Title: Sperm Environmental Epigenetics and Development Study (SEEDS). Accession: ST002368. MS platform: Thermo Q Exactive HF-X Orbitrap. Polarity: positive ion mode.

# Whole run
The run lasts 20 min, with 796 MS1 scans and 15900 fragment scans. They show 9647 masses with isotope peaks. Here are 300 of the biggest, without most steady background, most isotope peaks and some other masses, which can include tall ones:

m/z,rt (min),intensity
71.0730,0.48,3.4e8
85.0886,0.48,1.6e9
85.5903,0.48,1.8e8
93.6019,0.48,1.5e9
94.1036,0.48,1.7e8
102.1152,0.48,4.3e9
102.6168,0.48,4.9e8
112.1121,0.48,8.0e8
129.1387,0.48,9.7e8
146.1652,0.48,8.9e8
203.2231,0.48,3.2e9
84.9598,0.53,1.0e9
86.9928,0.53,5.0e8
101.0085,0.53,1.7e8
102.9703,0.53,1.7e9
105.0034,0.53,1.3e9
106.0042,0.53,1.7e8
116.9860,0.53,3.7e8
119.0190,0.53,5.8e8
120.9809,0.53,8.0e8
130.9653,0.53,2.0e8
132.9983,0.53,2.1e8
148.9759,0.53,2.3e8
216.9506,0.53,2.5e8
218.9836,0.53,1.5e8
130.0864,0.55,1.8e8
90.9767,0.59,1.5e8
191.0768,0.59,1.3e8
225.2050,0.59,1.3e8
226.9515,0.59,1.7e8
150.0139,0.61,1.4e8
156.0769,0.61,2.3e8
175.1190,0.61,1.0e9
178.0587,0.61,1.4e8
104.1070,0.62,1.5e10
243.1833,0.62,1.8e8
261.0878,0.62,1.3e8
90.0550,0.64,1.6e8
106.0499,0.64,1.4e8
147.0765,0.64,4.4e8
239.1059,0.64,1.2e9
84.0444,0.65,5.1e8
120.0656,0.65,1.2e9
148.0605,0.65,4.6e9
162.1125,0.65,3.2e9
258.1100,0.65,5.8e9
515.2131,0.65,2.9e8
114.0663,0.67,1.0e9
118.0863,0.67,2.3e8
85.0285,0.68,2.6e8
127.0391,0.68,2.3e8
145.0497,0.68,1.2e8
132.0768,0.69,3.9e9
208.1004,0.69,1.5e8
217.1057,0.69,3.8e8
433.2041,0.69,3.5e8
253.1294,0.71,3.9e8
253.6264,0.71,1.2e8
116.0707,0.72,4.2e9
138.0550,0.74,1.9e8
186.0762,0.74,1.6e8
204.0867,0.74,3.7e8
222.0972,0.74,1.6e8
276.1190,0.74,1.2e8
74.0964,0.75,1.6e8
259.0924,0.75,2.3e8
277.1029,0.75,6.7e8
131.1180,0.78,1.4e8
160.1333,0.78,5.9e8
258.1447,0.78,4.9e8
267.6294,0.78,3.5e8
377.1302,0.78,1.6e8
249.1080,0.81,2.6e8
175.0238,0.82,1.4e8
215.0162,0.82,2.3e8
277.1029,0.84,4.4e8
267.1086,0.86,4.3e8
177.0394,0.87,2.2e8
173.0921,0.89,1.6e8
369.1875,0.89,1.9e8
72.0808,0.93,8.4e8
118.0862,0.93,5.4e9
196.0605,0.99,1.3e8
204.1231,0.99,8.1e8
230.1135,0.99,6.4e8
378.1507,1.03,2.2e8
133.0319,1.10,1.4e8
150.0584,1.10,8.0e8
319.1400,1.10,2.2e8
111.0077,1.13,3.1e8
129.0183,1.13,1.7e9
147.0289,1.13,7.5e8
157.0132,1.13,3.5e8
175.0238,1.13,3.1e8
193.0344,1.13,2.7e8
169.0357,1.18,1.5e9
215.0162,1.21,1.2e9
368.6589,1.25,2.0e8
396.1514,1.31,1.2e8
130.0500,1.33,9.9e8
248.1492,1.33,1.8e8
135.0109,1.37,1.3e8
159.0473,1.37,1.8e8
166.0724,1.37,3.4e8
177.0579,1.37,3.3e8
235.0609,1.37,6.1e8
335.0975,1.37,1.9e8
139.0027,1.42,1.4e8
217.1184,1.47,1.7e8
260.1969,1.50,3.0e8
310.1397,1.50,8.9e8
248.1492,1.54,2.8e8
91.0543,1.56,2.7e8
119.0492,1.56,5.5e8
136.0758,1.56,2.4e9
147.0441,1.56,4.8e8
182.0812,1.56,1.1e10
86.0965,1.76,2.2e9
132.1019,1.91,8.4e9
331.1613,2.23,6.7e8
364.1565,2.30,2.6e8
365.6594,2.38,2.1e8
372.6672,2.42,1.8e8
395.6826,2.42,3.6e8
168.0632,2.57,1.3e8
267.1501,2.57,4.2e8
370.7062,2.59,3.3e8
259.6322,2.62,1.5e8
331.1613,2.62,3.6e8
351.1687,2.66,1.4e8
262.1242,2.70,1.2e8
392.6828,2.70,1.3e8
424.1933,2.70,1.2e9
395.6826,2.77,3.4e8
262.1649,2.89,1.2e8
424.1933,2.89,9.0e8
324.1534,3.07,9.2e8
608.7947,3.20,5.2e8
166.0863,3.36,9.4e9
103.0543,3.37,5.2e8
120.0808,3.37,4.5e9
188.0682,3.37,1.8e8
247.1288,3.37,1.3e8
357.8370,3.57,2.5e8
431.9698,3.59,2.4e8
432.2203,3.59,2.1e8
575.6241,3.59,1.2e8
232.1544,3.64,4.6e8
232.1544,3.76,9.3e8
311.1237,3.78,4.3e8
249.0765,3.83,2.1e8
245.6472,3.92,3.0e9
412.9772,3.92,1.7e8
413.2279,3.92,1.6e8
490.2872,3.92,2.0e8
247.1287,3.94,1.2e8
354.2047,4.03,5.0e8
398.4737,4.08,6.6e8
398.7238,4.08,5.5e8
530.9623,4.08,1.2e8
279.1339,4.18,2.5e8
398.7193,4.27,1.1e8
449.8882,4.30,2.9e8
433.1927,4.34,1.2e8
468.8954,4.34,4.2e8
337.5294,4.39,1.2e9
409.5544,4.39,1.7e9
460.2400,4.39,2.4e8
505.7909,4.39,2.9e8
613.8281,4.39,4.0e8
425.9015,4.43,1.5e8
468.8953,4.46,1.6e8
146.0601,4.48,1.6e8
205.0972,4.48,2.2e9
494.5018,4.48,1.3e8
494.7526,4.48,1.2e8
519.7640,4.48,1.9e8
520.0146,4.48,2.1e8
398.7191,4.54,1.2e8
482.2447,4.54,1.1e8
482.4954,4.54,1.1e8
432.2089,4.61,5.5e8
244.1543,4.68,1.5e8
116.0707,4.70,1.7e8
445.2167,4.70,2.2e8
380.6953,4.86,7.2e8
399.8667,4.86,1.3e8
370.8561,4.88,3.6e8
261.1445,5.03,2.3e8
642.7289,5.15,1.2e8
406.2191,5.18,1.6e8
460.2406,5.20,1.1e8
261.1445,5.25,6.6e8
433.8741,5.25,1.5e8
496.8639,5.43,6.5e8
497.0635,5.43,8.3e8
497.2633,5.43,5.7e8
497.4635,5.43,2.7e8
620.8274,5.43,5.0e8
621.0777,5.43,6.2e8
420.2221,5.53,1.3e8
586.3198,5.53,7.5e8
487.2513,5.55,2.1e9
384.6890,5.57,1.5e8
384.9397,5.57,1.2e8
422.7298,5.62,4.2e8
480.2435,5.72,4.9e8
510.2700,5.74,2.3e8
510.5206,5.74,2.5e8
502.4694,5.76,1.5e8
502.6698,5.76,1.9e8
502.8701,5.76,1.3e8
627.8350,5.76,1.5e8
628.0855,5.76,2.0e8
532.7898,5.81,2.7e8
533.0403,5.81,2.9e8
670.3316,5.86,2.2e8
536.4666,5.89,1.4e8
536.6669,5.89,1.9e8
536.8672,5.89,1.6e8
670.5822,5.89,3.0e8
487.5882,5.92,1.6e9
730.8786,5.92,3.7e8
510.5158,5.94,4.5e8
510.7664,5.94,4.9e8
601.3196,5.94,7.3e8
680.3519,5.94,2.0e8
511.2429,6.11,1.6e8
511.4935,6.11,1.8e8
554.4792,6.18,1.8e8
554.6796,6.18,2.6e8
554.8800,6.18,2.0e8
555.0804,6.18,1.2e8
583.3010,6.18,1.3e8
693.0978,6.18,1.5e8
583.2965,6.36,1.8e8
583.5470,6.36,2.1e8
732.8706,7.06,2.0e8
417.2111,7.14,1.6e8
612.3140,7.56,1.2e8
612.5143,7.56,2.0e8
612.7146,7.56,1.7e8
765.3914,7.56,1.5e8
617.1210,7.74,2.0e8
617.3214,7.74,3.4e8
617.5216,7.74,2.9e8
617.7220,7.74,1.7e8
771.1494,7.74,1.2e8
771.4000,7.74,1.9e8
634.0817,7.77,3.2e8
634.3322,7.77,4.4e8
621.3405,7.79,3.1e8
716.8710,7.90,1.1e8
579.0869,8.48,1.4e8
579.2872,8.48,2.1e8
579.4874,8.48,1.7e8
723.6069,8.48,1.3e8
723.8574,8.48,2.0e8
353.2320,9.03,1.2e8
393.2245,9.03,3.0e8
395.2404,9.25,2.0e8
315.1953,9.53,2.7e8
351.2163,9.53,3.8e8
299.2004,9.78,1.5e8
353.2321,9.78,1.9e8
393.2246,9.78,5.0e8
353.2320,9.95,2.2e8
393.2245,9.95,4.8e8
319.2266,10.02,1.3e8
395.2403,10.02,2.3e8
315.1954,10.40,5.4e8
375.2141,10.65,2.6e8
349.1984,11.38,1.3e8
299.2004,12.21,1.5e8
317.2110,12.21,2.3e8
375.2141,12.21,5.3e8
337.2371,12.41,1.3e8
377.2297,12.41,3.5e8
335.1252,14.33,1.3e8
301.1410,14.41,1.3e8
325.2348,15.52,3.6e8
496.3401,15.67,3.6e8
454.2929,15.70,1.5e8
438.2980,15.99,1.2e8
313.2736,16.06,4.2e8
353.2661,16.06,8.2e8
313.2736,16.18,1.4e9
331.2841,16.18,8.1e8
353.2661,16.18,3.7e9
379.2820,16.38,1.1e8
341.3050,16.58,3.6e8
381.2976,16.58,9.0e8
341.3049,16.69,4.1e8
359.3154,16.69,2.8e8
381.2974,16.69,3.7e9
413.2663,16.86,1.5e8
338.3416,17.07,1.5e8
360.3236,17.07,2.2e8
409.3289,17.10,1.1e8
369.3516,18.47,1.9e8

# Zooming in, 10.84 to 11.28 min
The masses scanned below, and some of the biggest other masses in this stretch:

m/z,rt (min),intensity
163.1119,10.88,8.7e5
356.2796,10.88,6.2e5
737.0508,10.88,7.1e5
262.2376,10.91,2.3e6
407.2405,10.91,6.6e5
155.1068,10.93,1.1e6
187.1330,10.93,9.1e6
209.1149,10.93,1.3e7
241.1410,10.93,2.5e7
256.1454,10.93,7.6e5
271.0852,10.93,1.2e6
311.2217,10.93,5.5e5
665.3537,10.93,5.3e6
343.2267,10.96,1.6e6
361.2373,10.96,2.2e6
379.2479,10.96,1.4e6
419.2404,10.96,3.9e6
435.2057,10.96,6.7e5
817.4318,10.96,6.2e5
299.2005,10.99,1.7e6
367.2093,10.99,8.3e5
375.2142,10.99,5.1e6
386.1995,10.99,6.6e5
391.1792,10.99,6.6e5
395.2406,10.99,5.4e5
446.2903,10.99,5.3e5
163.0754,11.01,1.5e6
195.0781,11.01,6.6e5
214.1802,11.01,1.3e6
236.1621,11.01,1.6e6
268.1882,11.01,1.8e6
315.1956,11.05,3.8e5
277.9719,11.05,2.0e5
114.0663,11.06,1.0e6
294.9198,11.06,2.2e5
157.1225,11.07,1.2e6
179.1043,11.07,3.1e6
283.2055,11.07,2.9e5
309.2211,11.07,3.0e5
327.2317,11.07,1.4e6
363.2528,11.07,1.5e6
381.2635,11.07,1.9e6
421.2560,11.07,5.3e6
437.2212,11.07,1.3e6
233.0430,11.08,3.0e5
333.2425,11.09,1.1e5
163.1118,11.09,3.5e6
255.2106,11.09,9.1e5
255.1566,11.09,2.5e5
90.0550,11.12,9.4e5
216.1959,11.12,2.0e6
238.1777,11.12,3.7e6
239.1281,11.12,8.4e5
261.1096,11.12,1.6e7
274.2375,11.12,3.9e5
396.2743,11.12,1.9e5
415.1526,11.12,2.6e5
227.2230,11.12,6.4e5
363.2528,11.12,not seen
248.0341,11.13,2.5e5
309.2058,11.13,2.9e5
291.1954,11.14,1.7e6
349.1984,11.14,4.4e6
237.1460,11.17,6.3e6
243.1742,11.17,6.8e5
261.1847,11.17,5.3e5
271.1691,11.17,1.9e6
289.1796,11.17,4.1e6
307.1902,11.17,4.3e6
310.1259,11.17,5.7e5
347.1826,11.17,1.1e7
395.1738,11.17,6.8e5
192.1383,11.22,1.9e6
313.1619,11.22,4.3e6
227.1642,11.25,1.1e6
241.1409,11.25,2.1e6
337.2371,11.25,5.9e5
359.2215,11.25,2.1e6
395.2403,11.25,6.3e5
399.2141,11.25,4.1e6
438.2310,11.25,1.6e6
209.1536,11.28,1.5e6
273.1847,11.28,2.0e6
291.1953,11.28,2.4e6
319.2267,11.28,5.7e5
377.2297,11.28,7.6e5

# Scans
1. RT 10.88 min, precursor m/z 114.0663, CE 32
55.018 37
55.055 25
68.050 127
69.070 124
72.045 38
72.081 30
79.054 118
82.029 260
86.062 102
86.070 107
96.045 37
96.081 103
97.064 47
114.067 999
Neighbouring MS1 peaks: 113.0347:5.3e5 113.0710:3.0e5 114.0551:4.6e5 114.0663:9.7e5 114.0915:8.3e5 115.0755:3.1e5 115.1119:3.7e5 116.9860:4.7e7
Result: Ion formula C4H8N3O+; adduct and structure open. The spectrum may be mixed.

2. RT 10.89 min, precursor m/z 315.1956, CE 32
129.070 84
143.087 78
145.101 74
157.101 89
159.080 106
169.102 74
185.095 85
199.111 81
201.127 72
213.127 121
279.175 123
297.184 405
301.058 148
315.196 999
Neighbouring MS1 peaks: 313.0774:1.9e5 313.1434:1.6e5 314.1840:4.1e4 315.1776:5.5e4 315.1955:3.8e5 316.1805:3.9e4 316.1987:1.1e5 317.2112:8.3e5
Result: Ion formula C20H27O3+; adduct and structure open. Estimated probability 1.00.
Ranked candidates for C20H28O4 [M+H-H2O]+:
- PGB3 (LMFA03010141), CCC=CCC(O)C=CC1=C(CC=CCCCC(=O)O)C(=O)CC1 (15%)
- other (85%)
Peak assignments:
- m/z 129.070 C10H9+
- m/z 145.101 C11H13+
- m/z 157.101 C12H13+
- m/z 159.080 C11H11O+
- m/z 169.102 C13H13+
- m/z 185.095 C13H13O+
- m/z 199.111 C14H15O+
- m/z 201.127 C14H17O+
- m/z 213.127 C15H17O+
- m/z 279.175 C20H23O+ (2 H2O lost)
- m/z 297.184 C20H25O2+ (H2O lost)
- m/z 315.196 C20H27O3+ (precursor)

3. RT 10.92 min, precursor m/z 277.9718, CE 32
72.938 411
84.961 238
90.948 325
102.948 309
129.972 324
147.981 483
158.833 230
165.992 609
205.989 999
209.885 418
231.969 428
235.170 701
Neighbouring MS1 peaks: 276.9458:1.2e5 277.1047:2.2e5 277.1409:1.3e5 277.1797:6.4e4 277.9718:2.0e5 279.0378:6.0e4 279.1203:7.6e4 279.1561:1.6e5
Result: Likely inorganic or metal-containing ion. Estimated probability 0.80.

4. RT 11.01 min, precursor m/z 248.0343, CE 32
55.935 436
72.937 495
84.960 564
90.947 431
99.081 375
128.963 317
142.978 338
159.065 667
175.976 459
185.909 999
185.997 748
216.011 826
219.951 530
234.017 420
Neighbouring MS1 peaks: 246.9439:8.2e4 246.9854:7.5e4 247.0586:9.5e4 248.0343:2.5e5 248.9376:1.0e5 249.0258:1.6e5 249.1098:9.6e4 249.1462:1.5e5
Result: Likely inorganic or metal-containing ion. Estimated probability 0.80.

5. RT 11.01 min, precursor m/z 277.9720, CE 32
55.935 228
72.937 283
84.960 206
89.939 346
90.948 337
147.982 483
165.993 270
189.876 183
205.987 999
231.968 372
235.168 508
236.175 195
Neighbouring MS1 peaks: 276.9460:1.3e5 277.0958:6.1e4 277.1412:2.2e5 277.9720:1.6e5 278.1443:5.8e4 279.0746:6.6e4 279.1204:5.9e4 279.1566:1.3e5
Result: Likely inorganic or metal-containing ion. Estimated probability 0.80.

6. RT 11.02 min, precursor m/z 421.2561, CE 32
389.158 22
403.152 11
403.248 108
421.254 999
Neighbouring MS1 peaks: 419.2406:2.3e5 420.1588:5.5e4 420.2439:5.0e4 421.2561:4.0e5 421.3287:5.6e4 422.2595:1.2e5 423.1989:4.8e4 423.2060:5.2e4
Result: Best ion formula, uncertain: C22H38NaO6+.

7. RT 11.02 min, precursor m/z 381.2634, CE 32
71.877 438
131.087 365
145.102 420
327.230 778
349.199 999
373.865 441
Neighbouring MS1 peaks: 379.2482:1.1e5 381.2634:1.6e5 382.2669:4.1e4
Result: Ion formula C22H37O5+; adduct and structure open. A better scan would help confirm this.

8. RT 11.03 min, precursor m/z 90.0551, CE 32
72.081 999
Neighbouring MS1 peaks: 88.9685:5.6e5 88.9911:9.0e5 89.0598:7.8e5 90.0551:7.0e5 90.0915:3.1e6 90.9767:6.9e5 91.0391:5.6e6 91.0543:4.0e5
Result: Best ion formula, uncertain: C3H8NO2+. Much of the strong signal is not assigned to this ion. The spectrum may be mixed.

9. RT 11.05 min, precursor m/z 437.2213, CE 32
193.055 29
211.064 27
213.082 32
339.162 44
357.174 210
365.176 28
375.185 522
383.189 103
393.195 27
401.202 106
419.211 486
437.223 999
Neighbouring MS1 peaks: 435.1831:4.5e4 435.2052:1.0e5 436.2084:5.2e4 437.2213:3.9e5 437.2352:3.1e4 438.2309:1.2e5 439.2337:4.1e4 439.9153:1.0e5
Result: Neutral losses: H2O to 419.211, 3 H2O to 383.189. Formula candidates: C21H33N4O4S+ 0.12.

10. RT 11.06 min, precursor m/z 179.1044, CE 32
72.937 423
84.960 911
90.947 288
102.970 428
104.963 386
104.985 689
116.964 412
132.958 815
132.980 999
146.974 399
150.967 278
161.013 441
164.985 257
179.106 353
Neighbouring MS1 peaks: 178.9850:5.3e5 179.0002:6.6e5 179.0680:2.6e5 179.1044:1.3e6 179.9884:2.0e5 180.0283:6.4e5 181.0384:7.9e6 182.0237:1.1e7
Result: Best ion formula, uncertain: C9H16NaO2+. This ion alone may not settle the call. Much of the strong signal is not assigned to this ion. The spectrum may be mixed.

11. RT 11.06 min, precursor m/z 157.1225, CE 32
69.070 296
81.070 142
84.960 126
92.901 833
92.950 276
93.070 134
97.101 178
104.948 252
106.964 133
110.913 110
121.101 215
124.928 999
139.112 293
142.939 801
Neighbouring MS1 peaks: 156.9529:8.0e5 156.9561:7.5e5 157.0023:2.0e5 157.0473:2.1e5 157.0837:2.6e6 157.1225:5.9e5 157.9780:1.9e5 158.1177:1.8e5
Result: Likely formula C9H16O2 ([M+H]+, ion C9H17O2+). Much of the strong signal is not assigned to this ion. The spectrum may be mixed.

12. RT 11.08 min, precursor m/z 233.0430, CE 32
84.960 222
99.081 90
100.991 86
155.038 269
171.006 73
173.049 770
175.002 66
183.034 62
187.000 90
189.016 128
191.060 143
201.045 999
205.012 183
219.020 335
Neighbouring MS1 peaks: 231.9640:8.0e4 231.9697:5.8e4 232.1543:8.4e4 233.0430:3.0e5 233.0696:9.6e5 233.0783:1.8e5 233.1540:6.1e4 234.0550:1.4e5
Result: No annotation. The spectrum may be mixed.

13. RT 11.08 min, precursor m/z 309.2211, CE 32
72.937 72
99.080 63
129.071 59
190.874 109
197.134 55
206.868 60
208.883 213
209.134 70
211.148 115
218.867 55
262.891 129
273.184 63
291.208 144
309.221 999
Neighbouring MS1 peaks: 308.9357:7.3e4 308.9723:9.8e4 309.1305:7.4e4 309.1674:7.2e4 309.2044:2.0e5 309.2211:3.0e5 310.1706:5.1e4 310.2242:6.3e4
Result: Ion formula C22H29O+; adduct and structure open. A better scan would help confirm this. The spectrum may be mixed.

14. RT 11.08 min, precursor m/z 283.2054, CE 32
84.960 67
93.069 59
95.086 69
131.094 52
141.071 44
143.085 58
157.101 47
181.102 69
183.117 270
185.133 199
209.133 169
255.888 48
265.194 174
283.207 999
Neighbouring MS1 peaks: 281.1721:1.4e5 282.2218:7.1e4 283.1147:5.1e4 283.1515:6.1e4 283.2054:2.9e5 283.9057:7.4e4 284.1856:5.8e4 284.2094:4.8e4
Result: Ion formula C20H27O+; adduct and structure open. Estimated probability 0.99.
Peak assignments:
- m/z 93.069 C7H9+
- m/z 95.086 C7H11+
- m/z 141.071 C11H9+
- m/z 143.085 C11H11+
- m/z 157.101 C12H13+
- m/z 183.117 C14H15+
- m/z 185.133 C14H17+ (C6H10O lost)
- m/z 209.133 C16H17+ (C4H10O lost)
- m/z 283.207 C20H27O+ (precursor)

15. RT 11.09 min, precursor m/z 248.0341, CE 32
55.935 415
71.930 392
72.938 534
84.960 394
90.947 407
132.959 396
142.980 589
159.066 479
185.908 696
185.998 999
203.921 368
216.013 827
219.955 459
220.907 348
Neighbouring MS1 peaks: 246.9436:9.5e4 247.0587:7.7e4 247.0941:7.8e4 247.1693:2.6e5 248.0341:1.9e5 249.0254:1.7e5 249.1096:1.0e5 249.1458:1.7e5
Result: Likely inorganic or metal-containing ion. Estimated probability 0.80.

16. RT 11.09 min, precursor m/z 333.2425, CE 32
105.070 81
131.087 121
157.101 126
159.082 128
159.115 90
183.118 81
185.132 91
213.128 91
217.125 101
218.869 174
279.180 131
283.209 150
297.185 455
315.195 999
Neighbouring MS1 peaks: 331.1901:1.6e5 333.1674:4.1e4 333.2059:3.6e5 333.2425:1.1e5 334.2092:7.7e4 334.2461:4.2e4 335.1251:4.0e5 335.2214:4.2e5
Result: Best ion formula, uncertain: C21H33O3+. Much of the strong signal is not assigned to this ion. The spectrum may be mixed.

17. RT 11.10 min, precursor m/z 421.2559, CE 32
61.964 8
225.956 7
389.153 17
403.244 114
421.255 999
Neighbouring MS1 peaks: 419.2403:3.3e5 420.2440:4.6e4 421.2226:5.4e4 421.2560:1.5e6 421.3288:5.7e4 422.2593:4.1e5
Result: Best ion formula, uncertain: C22H38NaO6+. A better scan would help confirm this.

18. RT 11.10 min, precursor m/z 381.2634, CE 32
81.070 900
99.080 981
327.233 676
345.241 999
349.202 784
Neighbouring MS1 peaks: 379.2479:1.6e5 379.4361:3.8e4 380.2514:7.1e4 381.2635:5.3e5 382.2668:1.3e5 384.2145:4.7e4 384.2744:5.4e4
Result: Ion formula C22H37O5+; adduct and structure open. Estimated probability 0.98.
Peak assignments:
- m/z 81.070 C6H9+
- m/z 99.080 C6H11O+
- m/z 327.233 C22H31O2+ (3 H2O lost)

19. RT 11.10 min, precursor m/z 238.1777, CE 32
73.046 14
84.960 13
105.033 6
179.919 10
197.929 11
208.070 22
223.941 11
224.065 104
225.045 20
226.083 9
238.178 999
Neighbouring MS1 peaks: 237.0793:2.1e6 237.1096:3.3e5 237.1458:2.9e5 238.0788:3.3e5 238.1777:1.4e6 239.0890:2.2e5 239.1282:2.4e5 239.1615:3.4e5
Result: Ion formula C12H25NNaO2+; adduct and structure open. This ion alone may not settle the call.

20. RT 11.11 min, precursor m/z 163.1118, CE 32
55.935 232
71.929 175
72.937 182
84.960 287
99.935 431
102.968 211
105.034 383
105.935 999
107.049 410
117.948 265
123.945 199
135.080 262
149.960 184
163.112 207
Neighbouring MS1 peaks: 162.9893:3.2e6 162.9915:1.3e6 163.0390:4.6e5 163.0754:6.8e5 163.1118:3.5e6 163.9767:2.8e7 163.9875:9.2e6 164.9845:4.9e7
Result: Likely inorganic or metal-containing ion. Estimated probability 0.80. The spectrum may be mixed.

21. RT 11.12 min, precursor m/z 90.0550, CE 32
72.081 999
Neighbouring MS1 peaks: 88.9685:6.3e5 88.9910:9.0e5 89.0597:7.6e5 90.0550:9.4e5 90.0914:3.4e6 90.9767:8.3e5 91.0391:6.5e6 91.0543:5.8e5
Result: Best ion formula, uncertain: C3H8NO2+. Much of the strong signal is not assigned to this ion. The spectrum may be mixed.

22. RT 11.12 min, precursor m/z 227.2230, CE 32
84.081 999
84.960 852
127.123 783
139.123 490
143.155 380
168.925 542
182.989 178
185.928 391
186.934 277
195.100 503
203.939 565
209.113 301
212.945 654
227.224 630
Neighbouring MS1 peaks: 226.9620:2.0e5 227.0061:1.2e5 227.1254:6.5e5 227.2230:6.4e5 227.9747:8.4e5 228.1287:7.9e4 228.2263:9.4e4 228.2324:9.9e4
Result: Best ion formula, uncertain: C12H27N4+. Much of the strong signal is not assigned to this ion. The spectrum may be mixed.

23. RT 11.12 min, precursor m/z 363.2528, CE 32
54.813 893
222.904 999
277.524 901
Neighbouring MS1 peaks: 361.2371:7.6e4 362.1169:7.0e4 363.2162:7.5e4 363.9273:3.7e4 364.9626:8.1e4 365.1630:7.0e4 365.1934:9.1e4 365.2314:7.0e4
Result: Ion formula C22H35O4+; adduct and structure open. A better scan would help confirm this.

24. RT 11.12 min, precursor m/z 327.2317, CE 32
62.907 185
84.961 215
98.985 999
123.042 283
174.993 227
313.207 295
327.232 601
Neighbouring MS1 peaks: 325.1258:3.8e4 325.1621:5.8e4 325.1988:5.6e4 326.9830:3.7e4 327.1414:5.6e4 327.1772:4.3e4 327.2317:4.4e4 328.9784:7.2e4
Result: Comes out with scan 18, whose fragments include this mass, so it may be a piece formed before the scan. Going by this scan only: Ion formula C22H31O2+; adduct and structure open. A better scan would help confirm this. Much of the strong signal is not assigned to this ion. The spectrum may be mixed.

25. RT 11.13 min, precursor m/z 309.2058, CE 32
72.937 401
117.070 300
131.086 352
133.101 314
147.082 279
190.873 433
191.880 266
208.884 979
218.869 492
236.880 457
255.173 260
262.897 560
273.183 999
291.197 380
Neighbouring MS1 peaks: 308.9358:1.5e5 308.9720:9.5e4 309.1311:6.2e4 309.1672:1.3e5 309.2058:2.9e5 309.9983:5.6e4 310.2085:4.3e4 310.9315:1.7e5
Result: Small ions: 131.086 C10H11+, 117.070 C9H9+. The spectrum may be mixed.

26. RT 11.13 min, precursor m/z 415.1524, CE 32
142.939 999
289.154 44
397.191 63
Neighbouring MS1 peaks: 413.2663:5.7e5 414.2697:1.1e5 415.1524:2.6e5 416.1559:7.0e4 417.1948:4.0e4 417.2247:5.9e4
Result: Best ion formula, uncertain: C21H28KO6+. This ion alone may not settle the call. Estimated probability 0.78.
Peak assignments:
- m/z 142.939 C2KO5+

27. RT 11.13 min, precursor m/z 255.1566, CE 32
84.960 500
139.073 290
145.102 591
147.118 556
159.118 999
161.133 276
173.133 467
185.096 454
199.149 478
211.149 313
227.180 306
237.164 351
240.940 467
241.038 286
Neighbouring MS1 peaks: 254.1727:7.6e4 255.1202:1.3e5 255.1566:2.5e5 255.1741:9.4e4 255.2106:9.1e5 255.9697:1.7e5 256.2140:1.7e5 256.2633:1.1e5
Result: Not annotated. The spectrum may be mixed.

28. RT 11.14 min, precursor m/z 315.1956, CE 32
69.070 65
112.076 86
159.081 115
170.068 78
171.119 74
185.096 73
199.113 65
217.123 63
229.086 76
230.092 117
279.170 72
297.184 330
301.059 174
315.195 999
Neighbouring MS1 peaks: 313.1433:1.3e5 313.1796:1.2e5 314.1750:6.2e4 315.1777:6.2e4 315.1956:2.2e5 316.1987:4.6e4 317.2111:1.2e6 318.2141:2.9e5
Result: Ion formula C20H27O3+; adduct and structure open.

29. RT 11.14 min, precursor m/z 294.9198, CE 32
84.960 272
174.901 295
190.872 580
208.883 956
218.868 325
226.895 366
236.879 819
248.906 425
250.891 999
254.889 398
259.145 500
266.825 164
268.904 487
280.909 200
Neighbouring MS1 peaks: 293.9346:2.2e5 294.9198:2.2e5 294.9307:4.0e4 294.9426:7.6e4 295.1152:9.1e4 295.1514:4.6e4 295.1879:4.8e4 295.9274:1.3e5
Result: Likely inorganic or metal-containing ion. Estimated probability 0.80. The spectrum may be mixed.

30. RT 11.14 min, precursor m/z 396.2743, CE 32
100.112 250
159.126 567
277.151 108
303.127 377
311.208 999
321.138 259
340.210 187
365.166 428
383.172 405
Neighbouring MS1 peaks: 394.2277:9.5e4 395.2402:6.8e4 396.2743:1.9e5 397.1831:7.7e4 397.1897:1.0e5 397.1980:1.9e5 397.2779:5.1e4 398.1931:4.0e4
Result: Best ion formula, uncertain: C22H38NO5+. This ion alone may not settle the call.

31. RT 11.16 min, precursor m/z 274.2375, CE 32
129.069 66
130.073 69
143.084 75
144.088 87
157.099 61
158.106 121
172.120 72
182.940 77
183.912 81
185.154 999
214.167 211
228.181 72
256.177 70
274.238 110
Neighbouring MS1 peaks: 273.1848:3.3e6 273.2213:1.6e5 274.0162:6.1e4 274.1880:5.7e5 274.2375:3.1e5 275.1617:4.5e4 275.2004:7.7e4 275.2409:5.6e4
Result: Likely formula C15H32NO3 ([M]+, ion C15H32NO3+). A better scan would help confirm this. Estimated probability 0.76. The spectrum may be mixed.
Ranked candidates for C15H32NO3 [M]+:
- CCCCCCCCC(=O)OCC[N+](C)(C)CCO (in silico) (10%)
- other (90%)
Peak assignments:
- m/z 185.154 C11H21O2+ (C4H11NO lost)
- m/z 274.238 C15H32NO3+ (precursor)

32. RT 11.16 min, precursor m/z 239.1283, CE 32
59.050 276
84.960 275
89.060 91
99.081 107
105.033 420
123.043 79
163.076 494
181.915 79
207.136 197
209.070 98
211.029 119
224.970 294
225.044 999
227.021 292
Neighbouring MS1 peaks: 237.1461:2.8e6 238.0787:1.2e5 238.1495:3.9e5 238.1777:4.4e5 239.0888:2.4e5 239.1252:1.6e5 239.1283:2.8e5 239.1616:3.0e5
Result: Small ions: 99.081 C6H11O+, 89.060 C4H9O2+, 59.050 C3H7O+. The spectrum may be mixed.

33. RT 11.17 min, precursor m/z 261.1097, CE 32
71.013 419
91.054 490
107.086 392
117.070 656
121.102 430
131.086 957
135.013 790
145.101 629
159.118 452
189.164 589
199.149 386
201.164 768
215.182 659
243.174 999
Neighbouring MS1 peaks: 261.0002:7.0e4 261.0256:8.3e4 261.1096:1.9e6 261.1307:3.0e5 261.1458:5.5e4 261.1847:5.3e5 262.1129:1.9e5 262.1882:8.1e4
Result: Small ions: 145.101 C11H13+, 131.086 C10H11+, 121.102 C9H13+, 117.070 C9H9+, 107.086 C8H11+, 91.054 C7H7+, 71.013 C3H3O2+. Often a marker: 91.054 (benzyl or tropylium); isomers are possible.

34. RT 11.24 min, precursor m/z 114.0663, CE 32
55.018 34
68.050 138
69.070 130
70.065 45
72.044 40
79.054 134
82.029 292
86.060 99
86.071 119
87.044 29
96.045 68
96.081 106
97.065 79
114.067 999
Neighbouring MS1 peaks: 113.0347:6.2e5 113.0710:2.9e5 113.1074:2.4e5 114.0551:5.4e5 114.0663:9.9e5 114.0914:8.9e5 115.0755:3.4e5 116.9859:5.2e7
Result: Ion formula C4H8N3O+; adduct and structure open. The spectrum may be mixed.

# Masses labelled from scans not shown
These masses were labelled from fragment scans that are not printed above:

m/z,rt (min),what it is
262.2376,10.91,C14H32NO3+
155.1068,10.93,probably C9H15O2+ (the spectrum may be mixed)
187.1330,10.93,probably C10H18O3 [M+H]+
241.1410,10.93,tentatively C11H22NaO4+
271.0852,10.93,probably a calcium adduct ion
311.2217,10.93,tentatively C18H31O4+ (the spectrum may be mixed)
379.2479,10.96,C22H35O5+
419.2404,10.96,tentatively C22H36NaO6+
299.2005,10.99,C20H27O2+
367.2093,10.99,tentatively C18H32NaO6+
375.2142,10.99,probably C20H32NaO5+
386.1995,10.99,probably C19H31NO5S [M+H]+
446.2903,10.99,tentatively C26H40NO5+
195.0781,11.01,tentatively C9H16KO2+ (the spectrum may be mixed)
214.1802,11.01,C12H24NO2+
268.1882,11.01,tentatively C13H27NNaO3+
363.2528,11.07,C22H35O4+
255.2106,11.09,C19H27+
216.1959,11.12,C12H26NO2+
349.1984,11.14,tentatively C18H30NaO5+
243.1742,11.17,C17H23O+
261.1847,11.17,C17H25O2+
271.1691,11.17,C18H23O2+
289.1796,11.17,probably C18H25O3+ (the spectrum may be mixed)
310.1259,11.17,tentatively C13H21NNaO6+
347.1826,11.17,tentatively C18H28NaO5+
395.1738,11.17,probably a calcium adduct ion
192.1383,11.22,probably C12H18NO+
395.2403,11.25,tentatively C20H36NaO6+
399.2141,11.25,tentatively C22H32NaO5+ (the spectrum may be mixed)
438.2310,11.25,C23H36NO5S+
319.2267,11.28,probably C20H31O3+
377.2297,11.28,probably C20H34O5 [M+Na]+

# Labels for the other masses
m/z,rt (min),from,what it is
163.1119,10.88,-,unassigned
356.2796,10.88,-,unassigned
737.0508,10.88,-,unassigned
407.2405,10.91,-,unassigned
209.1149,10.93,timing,probably [M+Na]+ of the molecule that gives 187.1330 (C10H18O3)
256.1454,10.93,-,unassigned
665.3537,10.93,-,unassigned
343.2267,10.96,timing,probably [M+H-2H2O]+ of the molecule that gives 379.2479 (C22H34O5)
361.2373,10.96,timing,probably [M+H-H2O]+ of the molecule that gives 379.2479 (C22H34O5)
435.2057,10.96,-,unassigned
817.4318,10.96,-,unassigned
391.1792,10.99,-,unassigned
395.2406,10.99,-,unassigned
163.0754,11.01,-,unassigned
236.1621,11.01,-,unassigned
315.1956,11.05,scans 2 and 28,C20H27O3+
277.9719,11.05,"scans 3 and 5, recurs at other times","probably an inorganic or metal-containing ion (perhaps background, or a peak's tail)"
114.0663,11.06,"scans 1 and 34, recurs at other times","probably C4H8N3O+ (the spectrum may be mixed) (perhaps background, or a peak's tail)"
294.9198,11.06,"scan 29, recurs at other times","probably an inorganic or metal-containing ion (perhaps background, or a peak's tail)"
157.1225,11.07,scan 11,probably C9H16O2 [M+H]+ (the spectrum may be mixed)
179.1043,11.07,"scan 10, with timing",probably [M+Na]+ of the molecule that gives 157.1225 (C9H16O2)
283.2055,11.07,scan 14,C20H27O+
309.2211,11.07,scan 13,probably C22H29O+ (the spectrum may be mixed)
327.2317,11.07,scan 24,probably C22H31O2+ (the spectrum may be mixed)
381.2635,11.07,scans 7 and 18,probably C22H37O5+
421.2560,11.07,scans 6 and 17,tentatively C22H38NaO6+
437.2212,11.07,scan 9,unassigned
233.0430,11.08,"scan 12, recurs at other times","unassigned (perhaps background, or a peak's tail)"
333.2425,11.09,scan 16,tentatively C21H33O3+ (the spectrum may be mixed)
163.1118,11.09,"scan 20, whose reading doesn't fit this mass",unassigned
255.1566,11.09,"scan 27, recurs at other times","unassigned (perhaps background, or a peak's tail)"
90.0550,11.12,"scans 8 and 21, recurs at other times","tentatively C3H8NO2+ (the spectrum may be mixed) (perhaps background, or a peak's tail)"
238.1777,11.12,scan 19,probably C12H25NNaO2+
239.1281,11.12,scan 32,unassigned
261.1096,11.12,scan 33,unassigned
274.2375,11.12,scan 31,probably C15H32NO3 [M]+ (the spectrum may be mixed)
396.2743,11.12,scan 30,tentatively C22H38NO5+
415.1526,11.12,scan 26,tentatively C21H28KO6+
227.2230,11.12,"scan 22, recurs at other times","tentatively C12H27N4+ (the spectrum may be mixed) (perhaps background, or a peak's tail)"
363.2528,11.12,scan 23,"probably C22H35O4+ (not in the survey scan, so doubtful)"
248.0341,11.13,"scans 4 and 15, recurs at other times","probably an inorganic or metal-containing ion (perhaps background, or a peak's tail)"
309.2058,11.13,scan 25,unassigned
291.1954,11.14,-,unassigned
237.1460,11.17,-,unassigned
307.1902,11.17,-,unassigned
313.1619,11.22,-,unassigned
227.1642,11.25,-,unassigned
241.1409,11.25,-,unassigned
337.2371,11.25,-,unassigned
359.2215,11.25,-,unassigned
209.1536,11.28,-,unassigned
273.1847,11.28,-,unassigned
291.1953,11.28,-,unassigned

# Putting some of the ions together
- At 10.93 min, 2 masses probably come from one molecule, C10H18O3: 187.1330 [M+H]+ and 209.1149 [M+Na]+.
- At 10.96 min, 3 masses probably come from one molecule, C22H34O5: 379.2479 [M+H]+, 361.2373 [M+H-H2O]+ and 343.2267 [M+H-2H2O]+.
- At 11.07 min, 2 masses probably come from one molecule, C9H16O2: 157.1225 [M+H]+ and 179.1043 [M+Na]+.